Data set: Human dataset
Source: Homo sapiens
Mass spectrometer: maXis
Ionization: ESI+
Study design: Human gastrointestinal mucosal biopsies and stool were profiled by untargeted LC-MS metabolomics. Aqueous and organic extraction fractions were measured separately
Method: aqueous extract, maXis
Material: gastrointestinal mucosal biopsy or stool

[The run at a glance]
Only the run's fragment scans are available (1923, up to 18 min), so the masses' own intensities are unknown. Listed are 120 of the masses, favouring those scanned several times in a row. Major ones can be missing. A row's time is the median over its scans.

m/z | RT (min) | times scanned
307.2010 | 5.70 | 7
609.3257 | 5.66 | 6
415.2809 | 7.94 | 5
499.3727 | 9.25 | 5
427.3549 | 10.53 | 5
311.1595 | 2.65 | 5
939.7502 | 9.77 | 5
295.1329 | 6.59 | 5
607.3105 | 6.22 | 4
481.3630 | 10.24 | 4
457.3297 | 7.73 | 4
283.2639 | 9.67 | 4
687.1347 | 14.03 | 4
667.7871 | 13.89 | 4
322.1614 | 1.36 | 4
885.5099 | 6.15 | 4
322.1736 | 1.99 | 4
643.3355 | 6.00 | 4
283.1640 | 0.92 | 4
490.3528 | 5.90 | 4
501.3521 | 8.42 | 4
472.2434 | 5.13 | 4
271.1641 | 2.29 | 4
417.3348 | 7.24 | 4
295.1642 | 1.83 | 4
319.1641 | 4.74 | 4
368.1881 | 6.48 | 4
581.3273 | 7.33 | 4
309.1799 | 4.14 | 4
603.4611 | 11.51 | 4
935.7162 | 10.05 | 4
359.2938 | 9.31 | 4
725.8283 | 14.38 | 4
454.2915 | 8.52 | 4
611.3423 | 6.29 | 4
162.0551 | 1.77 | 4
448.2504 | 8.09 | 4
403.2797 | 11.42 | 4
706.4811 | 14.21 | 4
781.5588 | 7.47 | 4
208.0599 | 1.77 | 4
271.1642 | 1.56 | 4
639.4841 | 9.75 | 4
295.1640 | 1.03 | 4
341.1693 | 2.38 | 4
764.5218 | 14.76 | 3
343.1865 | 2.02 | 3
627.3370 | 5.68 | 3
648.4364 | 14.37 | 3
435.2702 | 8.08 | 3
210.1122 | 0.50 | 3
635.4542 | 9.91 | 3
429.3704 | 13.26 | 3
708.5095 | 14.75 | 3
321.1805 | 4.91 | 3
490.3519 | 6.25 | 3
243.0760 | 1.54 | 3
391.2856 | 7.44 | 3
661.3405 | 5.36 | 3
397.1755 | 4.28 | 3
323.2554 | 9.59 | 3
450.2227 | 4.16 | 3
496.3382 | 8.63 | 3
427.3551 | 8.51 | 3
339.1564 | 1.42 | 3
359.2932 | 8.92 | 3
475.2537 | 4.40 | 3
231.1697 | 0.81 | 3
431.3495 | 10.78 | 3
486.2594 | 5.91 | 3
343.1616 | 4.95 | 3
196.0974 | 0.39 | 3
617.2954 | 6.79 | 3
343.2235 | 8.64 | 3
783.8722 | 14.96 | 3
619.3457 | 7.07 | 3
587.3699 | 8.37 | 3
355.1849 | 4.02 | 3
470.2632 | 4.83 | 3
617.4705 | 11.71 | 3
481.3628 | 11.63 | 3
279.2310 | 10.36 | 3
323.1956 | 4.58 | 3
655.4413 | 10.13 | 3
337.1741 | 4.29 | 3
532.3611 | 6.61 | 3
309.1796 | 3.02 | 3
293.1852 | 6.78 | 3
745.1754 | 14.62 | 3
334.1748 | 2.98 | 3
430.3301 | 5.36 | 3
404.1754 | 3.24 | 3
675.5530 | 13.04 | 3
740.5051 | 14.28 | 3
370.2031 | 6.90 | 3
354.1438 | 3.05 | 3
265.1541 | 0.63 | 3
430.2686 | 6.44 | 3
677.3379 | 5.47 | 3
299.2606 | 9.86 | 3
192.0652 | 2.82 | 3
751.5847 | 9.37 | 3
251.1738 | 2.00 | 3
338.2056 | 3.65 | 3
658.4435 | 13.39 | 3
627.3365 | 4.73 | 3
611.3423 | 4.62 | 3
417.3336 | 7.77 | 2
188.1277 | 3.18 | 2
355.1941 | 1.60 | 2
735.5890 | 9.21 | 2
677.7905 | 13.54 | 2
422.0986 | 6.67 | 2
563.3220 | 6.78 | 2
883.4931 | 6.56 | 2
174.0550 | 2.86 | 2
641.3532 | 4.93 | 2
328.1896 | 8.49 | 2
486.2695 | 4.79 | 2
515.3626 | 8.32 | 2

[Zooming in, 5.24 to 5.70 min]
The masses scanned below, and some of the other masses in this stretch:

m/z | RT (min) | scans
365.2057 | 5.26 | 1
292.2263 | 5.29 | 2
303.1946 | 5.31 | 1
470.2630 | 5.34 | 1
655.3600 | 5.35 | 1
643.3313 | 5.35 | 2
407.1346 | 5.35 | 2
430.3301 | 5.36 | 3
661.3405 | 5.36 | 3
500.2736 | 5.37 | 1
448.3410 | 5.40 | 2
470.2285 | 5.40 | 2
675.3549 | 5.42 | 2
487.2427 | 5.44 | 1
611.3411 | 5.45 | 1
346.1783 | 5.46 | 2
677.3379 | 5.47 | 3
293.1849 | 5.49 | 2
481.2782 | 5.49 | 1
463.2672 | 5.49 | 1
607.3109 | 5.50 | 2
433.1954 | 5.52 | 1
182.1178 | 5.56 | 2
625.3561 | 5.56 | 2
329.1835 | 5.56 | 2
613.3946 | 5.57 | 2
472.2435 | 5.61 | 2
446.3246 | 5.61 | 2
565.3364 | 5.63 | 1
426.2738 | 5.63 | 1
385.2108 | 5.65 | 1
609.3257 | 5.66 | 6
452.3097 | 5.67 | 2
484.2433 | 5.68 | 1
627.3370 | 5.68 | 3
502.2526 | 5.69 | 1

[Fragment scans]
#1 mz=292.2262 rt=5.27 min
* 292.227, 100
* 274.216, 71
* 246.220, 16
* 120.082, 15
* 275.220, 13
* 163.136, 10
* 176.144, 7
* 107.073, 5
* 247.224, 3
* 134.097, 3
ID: Ion C18H30NO2+, likely [M+H]+ of C18H29NO2; structure open. Confidence 0.98.
Assigned peaks: 292.227: precursor; 274.216: C18H28NO+; 246.220: C17H28N+; 176.144: C12H18N+; 163.136: C11H17N+•; 134.097: C9H12N+; 120.082: C8H10N+

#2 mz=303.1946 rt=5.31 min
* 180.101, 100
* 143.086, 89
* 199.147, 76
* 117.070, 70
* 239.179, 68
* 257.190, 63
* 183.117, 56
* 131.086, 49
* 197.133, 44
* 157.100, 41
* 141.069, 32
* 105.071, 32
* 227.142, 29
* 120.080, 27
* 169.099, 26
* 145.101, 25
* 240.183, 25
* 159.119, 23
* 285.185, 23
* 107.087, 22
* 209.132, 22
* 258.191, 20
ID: Losses from the precursor: H2O to 285.185, CH2O2 to 257.190, CH2O2 + H2O to 239.179. Low-mass fragments fit 157.100 C12H13+, 145.101 C11H13+, 143.086 C11H11+, 131.086 C10H11+, 117.070 C9H9+.

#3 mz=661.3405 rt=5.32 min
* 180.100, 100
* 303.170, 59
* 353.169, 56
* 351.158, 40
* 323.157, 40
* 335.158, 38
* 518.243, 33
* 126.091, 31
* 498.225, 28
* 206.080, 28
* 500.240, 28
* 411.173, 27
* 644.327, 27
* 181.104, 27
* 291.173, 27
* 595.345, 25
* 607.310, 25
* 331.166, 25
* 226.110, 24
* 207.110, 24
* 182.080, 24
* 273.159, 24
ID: Losses from the precursor: 3 H2O to 607.310.

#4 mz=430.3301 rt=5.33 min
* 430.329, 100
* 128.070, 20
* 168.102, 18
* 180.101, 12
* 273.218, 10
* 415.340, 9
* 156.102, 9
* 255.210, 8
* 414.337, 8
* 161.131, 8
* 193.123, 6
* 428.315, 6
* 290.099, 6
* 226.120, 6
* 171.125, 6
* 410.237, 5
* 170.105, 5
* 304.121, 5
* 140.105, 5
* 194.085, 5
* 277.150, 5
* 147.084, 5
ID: Ion formula probably C27H44NO3+.

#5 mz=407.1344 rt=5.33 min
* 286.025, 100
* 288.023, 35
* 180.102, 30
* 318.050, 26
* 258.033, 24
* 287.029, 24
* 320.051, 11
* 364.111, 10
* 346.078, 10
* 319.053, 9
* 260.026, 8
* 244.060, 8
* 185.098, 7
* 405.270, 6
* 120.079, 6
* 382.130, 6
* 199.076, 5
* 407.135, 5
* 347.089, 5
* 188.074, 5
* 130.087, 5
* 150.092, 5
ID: [M+H]+ of C20H23ClN2O5, probably Amlodipine metabolite M9, CCOC(=O)c1c(COCCN)nc(C)c(C(=O)OC)c1-c1ccccc1Cl. Much of the strong signal is not assigned to this ion.

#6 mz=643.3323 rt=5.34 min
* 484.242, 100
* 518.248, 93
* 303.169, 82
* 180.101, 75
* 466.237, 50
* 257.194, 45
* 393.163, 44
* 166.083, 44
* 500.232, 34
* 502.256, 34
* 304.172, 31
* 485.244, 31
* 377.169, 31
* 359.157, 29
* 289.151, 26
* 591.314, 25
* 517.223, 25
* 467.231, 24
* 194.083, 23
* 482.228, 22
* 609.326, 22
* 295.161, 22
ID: No annotation.

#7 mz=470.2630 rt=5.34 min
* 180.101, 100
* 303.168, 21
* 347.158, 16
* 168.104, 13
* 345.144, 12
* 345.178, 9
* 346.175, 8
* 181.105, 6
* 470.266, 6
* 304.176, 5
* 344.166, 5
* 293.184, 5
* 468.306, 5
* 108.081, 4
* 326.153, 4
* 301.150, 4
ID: Ion C26H36N3O5+, likely [M+H]+ of C26H35N3O5; structure open. Confidence 0.75.
Assigned peaks: 470.266: precursor; 347.158: C18H23N2O5+; 346.175: C18H24N3O4+; 345.144: C18H21N2O5+; 344.166: C23H22NO2+; 326.153: C23H20NO+; 303.168: C17H23N2O3+; 180.101: C10H14NO2+; 108.081: C7H10N+

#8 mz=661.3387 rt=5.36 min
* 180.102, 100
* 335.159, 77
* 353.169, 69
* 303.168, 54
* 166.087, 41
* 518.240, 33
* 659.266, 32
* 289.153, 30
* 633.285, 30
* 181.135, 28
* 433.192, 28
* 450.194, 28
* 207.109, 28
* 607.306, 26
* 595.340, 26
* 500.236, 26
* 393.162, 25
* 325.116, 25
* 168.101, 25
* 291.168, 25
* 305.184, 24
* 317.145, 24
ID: Losses from the precursor: 3 H2O to 607.306.

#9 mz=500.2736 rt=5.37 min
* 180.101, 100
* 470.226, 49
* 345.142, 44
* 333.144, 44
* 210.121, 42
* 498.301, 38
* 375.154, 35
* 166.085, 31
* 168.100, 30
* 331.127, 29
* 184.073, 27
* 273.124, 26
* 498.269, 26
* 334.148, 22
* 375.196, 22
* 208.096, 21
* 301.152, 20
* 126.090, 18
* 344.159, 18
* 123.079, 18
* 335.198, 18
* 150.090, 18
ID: Tentatively the lipid LPE 18:2 (C23H44NO7P, [M+Na]+). This scan alone may not settle the call. Confidence 0.64.
Assigned peaks: 470.226: C21H38NNaO7P+; 345.142: C14H27NaO6P+; 344.159: C14H28NNaO5P+; 333.144: C13H27NaO6P+; 331.127: C13H25NaO6P+; 208.096: C11H14NO3+; 180.101: C10H14NO2+; 168.100: C7H15NNaO2+; 150.090: C7H13NNaO+; 126.090: C7H12NO+; 123.079: C6H12NaO+

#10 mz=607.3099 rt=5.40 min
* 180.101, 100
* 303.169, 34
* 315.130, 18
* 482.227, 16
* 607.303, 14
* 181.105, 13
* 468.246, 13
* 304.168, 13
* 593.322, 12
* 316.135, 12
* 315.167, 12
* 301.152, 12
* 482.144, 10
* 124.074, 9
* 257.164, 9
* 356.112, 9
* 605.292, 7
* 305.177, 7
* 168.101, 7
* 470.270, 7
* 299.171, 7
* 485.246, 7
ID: Ion C33H43N4O7+, likely [M+H]+ of C33H42N4O7; structure open. This scan alone may not settle the call. Confidence 0.76.
Assigned peaks: 485.246: C30H33N2O4+; 482.227: C26H32N3O6+; 470.270: C31H36NO3+; 356.112: C19H18NO6+; 315.167: C13H23N4O5+; 315.130: C12H19N4O6+; 304.168: C21H22NO+; 303.169: C17H23N2O3+; 299.171: C13H23N4O4+; 257.164: C16H21N2O+; 180.101: C10H14NO2+; 168.101: C9H14NO2+

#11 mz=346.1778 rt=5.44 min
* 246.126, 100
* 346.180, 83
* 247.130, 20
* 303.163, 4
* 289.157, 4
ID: Ion formula probably C23H24NO2+. Confidence 0.66.
Assigned peaks: 346.180: precursor; 289.157: C21H21O+; 246.126: C18H16N+

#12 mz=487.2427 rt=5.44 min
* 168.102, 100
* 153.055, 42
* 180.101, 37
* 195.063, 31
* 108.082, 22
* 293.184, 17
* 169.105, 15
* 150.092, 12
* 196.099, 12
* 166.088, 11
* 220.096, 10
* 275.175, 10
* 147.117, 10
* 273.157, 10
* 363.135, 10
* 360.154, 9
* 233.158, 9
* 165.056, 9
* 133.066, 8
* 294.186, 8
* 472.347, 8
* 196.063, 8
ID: Low-mass fragments fit 153.055 C8H9O3+, 147.117 C11H15+, 108.082 C7H10N+.

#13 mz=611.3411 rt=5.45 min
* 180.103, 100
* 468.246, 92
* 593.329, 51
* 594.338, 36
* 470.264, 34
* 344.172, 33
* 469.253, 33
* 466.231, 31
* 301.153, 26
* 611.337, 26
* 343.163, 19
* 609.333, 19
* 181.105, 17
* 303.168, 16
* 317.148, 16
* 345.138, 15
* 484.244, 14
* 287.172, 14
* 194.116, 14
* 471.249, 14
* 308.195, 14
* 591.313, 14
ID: Ion C33H47N4O7+, likely [M+H]+ of C33H46N4O7; structure open. This scan alone may not settle the call. Confidence 0.75.
Assigned peaks: 594.338: C33H46N4O6+•; 484.244: C26H34N3O6+; 471.249: C26H35N2O6+; 470.264: C26H36N3O5+; 468.246: C26H34N3O5+; 466.231: C26H32N3O5+; 345.138: C13H21N4O7+; 344.172: C19H24N2O4+•; 317.148: C17H21N2O4+; 308.195: C16H26N3O3+; 301.153: C17H21N2O3+; 180.103: C10H14NO2+

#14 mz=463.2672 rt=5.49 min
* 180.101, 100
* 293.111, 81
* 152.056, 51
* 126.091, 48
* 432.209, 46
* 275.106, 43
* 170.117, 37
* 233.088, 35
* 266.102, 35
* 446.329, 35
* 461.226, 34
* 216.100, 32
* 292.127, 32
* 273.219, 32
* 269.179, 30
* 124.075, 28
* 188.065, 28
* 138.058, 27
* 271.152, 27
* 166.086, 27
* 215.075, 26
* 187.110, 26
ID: No annotation.

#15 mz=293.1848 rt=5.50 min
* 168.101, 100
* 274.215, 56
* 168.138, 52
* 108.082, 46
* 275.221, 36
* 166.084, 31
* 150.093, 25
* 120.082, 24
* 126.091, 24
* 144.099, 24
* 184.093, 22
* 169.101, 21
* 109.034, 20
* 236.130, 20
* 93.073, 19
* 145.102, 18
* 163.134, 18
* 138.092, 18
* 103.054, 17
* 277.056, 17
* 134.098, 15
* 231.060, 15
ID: Ion formula probably C16H25N2O3+. Possibly formed in the source.

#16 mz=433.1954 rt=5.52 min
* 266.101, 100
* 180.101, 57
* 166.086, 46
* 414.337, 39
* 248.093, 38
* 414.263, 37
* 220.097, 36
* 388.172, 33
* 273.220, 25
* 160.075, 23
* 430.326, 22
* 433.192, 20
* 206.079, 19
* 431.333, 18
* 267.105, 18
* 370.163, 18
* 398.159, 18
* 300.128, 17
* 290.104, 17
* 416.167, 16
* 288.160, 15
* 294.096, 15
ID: Formula candidates: C22H29N2O7+, score 0.62. The first would be C22H28N2O7 as [M+H]+. Under C22H29N2O7+: fragments: 398.159 C22H24NO6+, 370.163 C21H24NO5+, 294.096 C14H16NO6+, 290.104 C15H16NO5+, 288.160 C17H22NO3+, 273.220 C19H29O+, 266.101 C13H16NO5+, 248.093 C13H14NO4+, 220.097 C12H14NO3+, 180.101 C10H14NO2+, 166.086 C9H12NO2+, 160.075 C10H10NO+. Losses from the precursor: H2O + NH3 to 398.159.

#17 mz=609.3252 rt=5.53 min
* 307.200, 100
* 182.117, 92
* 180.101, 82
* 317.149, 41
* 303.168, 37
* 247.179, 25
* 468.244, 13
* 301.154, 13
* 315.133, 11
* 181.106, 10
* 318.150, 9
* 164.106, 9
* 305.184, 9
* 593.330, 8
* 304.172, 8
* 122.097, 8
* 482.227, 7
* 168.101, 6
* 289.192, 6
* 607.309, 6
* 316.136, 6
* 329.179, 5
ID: Ion C33H45N4O7+, likely [M+H]+ of C33H44N4O7; structure open. Confidence 0.76.
Assigned peaks: 482.227: C26H32N3O6+; 317.149: C17H21N2O4+; 315.133: C17H19N2O4+; 307.200: C17H27N2O3+; 303.168: C17H23N2O3+; 301.154: C17H21N2O3+; 289.192: C17H25N2O2+; 247.179: C15H23N2O+; 182.117: C10H16NO2+; 180.101: C10H14NO2+; 168.101: C9H14NO2+; 164.106: C10H14NO+; 122.097: C8H12N+

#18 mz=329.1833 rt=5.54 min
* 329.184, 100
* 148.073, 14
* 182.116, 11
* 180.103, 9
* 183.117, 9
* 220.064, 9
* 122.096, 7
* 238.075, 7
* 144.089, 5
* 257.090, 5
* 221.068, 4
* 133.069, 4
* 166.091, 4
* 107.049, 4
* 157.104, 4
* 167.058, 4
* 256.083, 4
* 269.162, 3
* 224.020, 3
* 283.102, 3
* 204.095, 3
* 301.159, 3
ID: Losses from the precursor: C2H4O2 to 269.162. Low-mass fragments fit 122.096 C8H12N+.

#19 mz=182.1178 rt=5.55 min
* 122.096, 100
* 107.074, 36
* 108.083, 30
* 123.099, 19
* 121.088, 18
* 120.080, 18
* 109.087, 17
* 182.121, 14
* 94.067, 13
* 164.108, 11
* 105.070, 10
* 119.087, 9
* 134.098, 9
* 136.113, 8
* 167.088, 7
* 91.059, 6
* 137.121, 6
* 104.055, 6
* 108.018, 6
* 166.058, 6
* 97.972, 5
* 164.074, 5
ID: Ion C10H16NO2+, likely [M+H]+ of C10H15NO2; structure open. This scan alone may not settle the call. Confidence 0.71.
Assigned peaks: 164.108: C10H14NO+; 136.113: C9H14N+; 122.096: C8H12N+; 121.088: C8H11N+•; 120.080: C8H10N+; 107.074: C7H9N+•; 105.070: C8H9+

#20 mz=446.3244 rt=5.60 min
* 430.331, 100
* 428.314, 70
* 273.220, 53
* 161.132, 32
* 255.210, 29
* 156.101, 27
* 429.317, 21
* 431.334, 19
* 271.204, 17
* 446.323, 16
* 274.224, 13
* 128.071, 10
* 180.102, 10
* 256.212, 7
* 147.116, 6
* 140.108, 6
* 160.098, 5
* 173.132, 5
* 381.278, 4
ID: Ion formula C27H44NO4+; adduct and structure open. Confidence 1.00. Class: Steroids and steroid derivatives.
Assigned peaks: 446.323: precursor; 428.314: C27H42NO3+; 381.278: C26H37O2+; 273.220: C19H29O+; 271.204: C19H27O+; 255.210: C19H27+; 180.102: C10H14NO2+; 173.132: C13H17+; 161.132: C12H17+; 156.101: C8H14NO2+; 147.116: C11H15+; 128.071: C6H10NO2+

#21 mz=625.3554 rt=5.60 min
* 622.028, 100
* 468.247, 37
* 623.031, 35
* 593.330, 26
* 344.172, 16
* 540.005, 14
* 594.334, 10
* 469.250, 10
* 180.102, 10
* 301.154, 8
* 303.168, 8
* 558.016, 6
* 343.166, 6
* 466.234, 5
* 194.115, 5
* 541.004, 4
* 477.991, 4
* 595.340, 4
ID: Ion formula probably C34H49N4O7+. This scan alone may not settle the call. Much of the strong signal is not assigned to this ion.

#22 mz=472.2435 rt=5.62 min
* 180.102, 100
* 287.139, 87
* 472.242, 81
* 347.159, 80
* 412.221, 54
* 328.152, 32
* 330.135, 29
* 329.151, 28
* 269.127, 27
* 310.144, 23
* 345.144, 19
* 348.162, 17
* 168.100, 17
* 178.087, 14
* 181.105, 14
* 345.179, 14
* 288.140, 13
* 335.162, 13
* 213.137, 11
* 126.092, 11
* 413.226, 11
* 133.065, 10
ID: Ion C25H34N3O6+, likely [M+H]+ of C25H33N3O6; structure open. This scan alone may not settle the call. Confidence 0.83.
Assigned peaks: 472.242: precursor; 412.221: C23H30N3O4+; 347.159: C18H23N2O5+; 345.179: C19H25N2O4+; 345.144: C18H21N2O5+; 330.135: C18H20NO5+; 329.151: C18H21N2O4+; 328.152: C19H22NO4+; 310.144: C19H20NO3+; 287.139: C16H19N2O3+; 269.127: C16H17N2O2+; 213.137: C14H17N2+; 180.102: C10H14NO2+; 133.065: C9H9O+; 126.092: C7H12NO+

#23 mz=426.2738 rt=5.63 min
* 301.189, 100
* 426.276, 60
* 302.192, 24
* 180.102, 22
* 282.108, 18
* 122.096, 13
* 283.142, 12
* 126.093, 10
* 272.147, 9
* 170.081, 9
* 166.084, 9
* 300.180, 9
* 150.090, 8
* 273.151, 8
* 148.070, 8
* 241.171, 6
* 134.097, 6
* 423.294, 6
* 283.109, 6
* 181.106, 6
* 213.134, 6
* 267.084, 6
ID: Low-mass fragments fit 134.097 C9H12N+, 122.096 C8H12N+.

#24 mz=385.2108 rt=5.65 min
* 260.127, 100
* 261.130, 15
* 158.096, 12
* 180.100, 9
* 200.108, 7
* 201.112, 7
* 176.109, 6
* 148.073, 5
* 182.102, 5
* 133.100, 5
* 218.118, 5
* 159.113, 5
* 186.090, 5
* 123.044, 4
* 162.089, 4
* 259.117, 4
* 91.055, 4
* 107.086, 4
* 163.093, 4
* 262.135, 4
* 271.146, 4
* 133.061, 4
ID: Ion formula probably C22H29N2O4+. Confidence 0.82.
Assigned peaks: 271.146: C21H19+; 260.127: C15H18NO3+; 218.118: C13H16NO2+; 201.112: C10H17O4+; 200.108: C13H14NO+; 186.090: C12H12NO+; 159.113: C7H15N2O2+; 158.096: C11H12N+; 133.061: C4H9N2O3+; 123.044: C7H7O2+; 107.086: C8H11+

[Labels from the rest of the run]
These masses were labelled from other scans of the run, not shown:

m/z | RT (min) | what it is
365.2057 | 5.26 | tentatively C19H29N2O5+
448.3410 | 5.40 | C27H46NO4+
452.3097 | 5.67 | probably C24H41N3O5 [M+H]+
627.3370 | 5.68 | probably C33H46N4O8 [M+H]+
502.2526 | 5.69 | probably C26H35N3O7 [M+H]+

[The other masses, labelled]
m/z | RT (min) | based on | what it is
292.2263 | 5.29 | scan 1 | probably C18H29NO2 [M+H]+
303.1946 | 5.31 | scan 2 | not assigned
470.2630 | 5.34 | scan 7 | probably C26H35N3O5 [M+H]+
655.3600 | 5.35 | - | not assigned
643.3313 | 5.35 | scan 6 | not assigned
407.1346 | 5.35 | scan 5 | likely Amlodipine metabolite M9, C20H23ClN2O5 [M+H]+ (the spectrum may be mixed)
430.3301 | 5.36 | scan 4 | tentatively C27H44NO3+
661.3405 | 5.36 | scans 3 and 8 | not assigned
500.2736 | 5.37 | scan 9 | tentatively LPE 18:2, C23H44NO7P [M+Na]+
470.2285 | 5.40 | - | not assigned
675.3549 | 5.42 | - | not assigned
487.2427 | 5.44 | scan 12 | not assigned
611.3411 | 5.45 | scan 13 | probably C33H46N4O7 [M+H]+
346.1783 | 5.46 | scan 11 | tentatively C23H24NO2+
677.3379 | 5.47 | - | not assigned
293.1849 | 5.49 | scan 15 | tentatively C16H25N2O3+
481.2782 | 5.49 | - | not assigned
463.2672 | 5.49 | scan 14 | not assigned
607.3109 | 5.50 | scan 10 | probably C33H42N4O7 [M+H]+
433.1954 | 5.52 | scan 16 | not assigned
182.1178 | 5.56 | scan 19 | probably C10H15NO2 [M+H]+
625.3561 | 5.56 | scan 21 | tentatively C34H49N4O7+ (the spectrum may be mixed)
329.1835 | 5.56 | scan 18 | not assigned
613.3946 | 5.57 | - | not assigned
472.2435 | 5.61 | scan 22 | probably C25H33N3O6 [M+H]+
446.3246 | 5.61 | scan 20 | C27H44NO4+
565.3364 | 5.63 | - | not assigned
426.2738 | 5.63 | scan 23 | not assigned
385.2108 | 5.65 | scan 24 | tentatively C22H29N2O4+
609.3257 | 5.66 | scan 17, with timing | probably [M+H-H2O]+ of the molecule that gives 627.3370 (C33H46N4O8)
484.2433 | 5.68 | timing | probably [M+H-H2O]+ of the molecule that gives 502.2526 (C26H35N3O7)

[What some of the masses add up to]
- At 5.68 min, 2 masses probably come from one molecule, C33H46N4O8: 627.3370 [M+H]+ and 609.3257 [M+H-H2O]+.
- At 5.69 min, 2 masses probably come from one molecule, C26H35N3O7: 502.2526 [M+H]+ and 484.2433 [M+H-H2O]+.